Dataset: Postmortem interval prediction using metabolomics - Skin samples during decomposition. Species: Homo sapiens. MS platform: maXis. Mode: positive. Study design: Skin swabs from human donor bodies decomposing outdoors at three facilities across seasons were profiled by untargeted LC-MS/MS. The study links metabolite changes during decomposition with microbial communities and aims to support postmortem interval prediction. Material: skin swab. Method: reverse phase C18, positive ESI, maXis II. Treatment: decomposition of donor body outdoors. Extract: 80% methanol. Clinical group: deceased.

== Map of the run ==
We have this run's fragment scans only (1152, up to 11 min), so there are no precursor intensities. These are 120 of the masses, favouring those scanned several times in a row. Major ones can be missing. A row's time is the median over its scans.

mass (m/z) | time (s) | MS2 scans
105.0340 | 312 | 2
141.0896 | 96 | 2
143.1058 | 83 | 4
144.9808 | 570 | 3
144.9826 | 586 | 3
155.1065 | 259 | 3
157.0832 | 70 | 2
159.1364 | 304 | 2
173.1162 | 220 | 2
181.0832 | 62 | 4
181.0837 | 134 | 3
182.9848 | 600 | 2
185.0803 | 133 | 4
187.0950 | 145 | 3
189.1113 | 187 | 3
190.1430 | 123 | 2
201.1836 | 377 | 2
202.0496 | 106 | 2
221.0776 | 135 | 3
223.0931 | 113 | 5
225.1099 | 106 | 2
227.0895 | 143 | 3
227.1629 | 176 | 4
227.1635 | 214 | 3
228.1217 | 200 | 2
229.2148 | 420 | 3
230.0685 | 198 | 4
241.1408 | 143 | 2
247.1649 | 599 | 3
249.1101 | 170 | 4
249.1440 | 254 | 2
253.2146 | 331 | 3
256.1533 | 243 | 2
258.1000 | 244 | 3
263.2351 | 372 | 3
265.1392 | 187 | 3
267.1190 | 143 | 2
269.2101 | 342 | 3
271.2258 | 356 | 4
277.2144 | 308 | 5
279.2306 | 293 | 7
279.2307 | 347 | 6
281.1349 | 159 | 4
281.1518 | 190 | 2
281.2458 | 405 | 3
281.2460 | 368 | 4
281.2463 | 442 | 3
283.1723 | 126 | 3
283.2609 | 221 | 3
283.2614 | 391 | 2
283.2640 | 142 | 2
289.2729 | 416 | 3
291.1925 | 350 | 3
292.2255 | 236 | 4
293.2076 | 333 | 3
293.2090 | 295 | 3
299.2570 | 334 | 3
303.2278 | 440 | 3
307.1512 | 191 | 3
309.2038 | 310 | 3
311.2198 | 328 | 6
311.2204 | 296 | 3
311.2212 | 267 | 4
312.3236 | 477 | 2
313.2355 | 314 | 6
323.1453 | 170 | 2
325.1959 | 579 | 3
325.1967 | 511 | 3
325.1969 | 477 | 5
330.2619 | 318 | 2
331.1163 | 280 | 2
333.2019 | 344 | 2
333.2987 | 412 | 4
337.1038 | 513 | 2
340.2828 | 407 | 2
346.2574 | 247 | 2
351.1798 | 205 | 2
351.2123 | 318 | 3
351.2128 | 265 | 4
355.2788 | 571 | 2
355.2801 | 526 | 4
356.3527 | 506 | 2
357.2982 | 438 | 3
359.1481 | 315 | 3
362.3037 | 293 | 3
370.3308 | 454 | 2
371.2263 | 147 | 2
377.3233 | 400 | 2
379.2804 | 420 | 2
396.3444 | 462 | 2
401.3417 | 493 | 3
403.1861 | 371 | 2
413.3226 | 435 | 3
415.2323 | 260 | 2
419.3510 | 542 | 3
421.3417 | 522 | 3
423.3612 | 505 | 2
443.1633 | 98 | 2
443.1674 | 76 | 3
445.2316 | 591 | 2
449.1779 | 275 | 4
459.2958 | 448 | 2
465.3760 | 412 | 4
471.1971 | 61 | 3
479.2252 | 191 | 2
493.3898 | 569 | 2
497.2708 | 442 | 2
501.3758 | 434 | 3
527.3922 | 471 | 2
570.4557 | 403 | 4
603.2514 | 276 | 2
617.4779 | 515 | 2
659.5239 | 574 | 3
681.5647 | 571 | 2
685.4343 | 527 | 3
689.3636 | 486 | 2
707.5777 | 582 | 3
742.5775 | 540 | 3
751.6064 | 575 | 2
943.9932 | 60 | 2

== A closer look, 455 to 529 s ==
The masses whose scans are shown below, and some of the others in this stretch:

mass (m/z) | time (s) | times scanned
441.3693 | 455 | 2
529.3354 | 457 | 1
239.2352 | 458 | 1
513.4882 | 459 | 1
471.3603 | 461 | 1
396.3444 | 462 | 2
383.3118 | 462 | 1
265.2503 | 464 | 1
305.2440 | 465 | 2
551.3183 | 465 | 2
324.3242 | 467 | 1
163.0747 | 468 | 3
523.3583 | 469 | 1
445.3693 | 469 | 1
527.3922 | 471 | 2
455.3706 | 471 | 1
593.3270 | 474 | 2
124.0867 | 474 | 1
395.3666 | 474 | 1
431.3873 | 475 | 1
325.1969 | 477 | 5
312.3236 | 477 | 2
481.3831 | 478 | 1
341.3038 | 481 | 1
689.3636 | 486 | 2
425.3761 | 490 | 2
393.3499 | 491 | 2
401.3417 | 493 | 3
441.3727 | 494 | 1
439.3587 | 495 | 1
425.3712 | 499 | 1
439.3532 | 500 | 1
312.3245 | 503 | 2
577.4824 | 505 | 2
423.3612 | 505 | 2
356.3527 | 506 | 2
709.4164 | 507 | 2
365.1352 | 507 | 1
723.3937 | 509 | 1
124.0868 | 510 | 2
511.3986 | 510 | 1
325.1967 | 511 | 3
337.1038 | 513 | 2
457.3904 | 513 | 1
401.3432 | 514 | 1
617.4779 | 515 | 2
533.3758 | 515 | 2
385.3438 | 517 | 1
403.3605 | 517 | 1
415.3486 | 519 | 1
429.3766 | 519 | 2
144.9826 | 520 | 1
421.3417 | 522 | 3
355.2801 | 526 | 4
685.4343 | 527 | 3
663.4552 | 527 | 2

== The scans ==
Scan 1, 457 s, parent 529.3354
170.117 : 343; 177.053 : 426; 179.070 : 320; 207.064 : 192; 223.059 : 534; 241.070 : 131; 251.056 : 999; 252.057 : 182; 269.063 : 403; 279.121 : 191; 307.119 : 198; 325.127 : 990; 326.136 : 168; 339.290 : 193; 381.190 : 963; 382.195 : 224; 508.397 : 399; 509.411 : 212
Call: Best ion formula, uncertain: C28H49O9+.

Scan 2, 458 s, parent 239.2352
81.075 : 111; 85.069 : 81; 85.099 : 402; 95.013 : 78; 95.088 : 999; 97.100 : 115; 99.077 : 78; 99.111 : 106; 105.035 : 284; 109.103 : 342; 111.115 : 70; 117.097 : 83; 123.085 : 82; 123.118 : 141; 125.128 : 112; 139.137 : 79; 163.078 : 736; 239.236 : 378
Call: Ion formula C16H31O+; adduct and structure open. A better scan would help confirm this. Some main peaks are unassigned, so the spectrum may be mixed.

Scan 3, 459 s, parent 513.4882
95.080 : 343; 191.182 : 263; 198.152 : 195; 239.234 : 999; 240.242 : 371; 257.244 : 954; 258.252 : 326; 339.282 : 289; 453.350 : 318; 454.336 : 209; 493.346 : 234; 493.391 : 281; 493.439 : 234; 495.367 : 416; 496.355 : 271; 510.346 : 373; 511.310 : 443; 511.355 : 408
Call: Best ion formula, uncertain: C32H65O4+. A better scan would help confirm this. Some main peaks are unassigned, so the spectrum may be mixed.

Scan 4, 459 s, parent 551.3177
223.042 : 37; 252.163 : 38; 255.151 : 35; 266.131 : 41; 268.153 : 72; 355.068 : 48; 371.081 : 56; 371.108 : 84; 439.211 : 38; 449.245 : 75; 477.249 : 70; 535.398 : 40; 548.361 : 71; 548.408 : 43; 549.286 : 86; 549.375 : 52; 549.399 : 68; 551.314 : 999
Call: Best ion formula, uncertain: C28H48NaO9+. This ion alone may not settle the call.

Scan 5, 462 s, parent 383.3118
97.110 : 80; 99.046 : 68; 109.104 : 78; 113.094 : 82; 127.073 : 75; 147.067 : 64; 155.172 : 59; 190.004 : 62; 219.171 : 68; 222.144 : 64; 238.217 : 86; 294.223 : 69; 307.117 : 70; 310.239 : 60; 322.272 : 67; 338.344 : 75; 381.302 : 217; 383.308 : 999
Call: Unassigned.

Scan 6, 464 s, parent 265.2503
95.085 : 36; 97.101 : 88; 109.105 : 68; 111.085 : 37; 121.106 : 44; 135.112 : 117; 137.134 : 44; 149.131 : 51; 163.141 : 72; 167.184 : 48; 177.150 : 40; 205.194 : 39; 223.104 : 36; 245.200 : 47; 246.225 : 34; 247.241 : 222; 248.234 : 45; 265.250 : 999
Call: Neutral losses: H2O to 247.241. Fragment formulas: 247.241 C18H31+, 149.131 C11H17+, 137.134 C10H17+, 97.101 C7H13+. Best ion formula, uncertain: C18H33O+.

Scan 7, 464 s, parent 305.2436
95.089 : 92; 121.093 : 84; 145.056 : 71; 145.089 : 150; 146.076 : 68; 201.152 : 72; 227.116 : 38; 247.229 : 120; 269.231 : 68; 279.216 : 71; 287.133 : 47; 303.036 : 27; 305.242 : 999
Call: Ion formula C18H34NaO2+; adduct and structure open. This ion alone may not settle the call.

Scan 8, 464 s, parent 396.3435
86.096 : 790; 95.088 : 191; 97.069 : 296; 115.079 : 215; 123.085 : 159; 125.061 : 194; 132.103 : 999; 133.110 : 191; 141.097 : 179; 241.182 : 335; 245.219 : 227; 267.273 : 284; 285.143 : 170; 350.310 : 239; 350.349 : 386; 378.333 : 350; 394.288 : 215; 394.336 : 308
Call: Neutral losses: H2O to 378.333. Best ion formula, uncertain: C24H46NO3+.

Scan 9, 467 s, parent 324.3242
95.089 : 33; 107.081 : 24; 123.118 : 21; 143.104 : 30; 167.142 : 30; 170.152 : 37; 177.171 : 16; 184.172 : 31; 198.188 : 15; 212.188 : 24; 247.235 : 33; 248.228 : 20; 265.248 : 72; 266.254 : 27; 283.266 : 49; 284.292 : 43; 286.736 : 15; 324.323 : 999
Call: By mass alone: 123.118 C9H15+.

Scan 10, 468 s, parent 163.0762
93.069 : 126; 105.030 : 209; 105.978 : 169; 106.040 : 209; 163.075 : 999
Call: Best ion formula, uncertain: C10H11O2+.

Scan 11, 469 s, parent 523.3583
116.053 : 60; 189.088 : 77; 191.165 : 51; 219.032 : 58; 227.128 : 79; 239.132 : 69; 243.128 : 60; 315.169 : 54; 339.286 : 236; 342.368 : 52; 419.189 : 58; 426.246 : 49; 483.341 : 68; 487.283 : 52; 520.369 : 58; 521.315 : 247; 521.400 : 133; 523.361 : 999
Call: Ion formula C28H52NaO7+; adduct and structure open. This ion alone may not settle the call.

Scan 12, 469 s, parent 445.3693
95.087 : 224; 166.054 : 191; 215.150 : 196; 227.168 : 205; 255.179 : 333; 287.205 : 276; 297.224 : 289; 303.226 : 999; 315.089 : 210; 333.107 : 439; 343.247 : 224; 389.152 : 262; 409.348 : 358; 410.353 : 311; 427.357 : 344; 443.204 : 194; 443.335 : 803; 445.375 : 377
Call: Neutral losses: 2 H2O to 409.348. Best ion formula, uncertain: C29H49O3+. A better scan would help confirm this. Some main peaks are unassigned, so the spectrum may be mixed.

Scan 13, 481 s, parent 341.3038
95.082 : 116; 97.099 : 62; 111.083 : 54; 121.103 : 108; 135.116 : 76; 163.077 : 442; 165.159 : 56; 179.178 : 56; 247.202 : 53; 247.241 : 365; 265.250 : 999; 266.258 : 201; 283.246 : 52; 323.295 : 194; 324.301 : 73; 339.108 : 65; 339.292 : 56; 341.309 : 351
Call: Ion formula C21H41O3+; adduct and structure open. Class: Fatty Acyls.

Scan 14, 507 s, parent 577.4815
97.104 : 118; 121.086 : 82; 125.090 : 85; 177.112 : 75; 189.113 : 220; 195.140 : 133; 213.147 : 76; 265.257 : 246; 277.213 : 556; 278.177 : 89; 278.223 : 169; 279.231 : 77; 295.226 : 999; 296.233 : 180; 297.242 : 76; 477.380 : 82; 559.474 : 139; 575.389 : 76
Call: Peaks explained: 559.474 C36H63O4+, 295.226 C18H31O3+, 195.140 C12H19O2+, 189.113 C9H17O4+. Ion formula C36H65O5+; adduct and structure open.

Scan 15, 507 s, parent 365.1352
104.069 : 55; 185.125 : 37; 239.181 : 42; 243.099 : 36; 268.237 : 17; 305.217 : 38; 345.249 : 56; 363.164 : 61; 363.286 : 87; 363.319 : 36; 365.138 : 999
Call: Best ion formula, uncertain: C20H22NaO5+. This ion alone may not settle the call.

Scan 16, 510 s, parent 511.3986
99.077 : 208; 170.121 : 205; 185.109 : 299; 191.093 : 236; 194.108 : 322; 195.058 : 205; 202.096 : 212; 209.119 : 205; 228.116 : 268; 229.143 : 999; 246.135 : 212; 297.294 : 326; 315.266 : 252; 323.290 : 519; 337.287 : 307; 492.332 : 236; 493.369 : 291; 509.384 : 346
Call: Ion formula C30H55O6+; adduct and structure open. A better scan would help confirm this. Some main peaks are unassigned, so the spectrum may be mixed.

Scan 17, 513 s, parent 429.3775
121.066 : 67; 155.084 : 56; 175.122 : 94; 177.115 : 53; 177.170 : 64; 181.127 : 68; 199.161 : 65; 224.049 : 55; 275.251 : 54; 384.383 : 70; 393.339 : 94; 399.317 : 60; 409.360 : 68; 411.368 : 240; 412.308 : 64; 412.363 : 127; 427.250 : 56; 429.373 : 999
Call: Neutral losses: H2O to 411.368.

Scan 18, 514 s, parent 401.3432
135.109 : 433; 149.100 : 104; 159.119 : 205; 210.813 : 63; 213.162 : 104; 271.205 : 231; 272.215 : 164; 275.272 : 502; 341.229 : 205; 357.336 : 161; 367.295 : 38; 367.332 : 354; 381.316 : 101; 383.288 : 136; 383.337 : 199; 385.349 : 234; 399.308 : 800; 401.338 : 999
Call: Neutral losses: H2O to 383.337. Best ion formula, uncertain: C27H45O2+. A better scan would help confirm this.

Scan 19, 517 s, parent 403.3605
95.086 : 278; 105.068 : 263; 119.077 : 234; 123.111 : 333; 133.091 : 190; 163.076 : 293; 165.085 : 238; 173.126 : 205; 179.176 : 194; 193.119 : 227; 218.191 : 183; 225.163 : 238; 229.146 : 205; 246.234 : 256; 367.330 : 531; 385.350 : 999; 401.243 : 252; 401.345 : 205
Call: Neutral losses: H2O to 385.350. Best ion formula, uncertain: C27H47O2+. A better scan would help confirm this. Some main peaks are unassigned, so the spectrum may be mixed.

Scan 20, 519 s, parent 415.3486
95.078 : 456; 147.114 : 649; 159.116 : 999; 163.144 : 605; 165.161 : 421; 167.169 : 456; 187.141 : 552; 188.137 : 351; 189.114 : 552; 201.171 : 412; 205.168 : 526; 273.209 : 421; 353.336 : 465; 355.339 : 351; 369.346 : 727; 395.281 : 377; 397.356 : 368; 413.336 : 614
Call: Neutral losses: CH2O2 to 369.346. Formula candidates: C23H47N2O4+, score 0.11.

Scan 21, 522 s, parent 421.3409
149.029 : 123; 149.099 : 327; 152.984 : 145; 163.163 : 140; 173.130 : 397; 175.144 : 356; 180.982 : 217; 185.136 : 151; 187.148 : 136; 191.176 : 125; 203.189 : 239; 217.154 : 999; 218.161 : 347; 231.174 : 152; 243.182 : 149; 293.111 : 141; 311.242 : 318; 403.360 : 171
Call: Best ion formula, uncertain: C30H45O+. A better scan would help confirm this. Some main peaks are unassigned, so the spectrum may be mixed.

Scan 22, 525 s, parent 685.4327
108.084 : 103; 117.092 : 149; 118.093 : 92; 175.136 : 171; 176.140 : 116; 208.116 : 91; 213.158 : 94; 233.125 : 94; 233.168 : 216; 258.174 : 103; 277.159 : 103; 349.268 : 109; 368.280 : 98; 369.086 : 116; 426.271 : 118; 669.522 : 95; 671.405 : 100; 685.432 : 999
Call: Best ion formula, uncertain: C42H63NaO4P+. This ion alone may not settle the call.

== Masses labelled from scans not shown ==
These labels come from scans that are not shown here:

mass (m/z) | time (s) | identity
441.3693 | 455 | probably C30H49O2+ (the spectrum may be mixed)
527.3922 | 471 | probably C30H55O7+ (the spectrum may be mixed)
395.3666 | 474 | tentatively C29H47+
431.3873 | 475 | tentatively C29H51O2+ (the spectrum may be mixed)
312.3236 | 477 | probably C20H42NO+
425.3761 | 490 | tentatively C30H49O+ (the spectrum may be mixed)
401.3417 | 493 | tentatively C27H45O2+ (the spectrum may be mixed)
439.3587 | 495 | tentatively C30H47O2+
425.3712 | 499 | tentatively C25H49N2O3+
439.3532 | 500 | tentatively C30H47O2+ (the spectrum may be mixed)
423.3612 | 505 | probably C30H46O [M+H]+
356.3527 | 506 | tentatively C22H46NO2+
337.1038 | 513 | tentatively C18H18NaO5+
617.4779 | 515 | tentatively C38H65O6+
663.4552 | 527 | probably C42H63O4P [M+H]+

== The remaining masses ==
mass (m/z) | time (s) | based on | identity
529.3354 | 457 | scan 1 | tentatively C28H49O9+
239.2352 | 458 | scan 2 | probably C16H31O+ (the spectrum may be mixed)
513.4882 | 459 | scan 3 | tentatively C32H65O4+ (the spectrum may be mixed)
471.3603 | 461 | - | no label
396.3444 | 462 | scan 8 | tentatively C24H46NO3+
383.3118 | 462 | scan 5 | no label
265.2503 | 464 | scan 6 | tentatively C18H33O+
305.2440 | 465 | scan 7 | probably C18H34NaO2+
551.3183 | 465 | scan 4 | tentatively C28H48NaO9+
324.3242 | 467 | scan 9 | no label
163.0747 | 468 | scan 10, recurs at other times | tentatively C10H11O2+ (perhaps background, or a peak's tail)
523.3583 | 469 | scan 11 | probably C28H52NaO7+
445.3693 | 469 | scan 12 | tentatively C29H49O3+ (the spectrum may be mixed)
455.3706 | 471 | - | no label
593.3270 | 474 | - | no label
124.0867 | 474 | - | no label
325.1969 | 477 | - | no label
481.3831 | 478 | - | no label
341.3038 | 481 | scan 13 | C21H41O3+
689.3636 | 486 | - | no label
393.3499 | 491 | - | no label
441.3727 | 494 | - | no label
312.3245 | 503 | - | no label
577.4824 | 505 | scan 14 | C36H65O5+
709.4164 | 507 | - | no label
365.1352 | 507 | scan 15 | tentatively C20H22NaO5+
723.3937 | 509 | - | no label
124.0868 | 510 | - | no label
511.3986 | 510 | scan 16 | probably C30H55O6+ (the spectrum may be mixed)
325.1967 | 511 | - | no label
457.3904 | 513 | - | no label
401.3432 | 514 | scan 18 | tentatively C27H45O2+
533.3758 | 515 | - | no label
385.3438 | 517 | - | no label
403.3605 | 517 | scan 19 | tentatively C27H47O2+ (the spectrum may be mixed)
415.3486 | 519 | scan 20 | no label
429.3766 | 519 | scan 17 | no label
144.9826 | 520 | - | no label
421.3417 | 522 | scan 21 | tentatively C30H45O+ (the spectrum may be mixed)
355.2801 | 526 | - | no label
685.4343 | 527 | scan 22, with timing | probably [M+Na]+ of the molecule that gives 663.4552 (C42H63O4P)

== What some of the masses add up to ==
- At 527 s, 2 masses probably come from one molecule, C42H63O4P: 663.4552 [M+H]+ and 685.4343 [M+Na]+.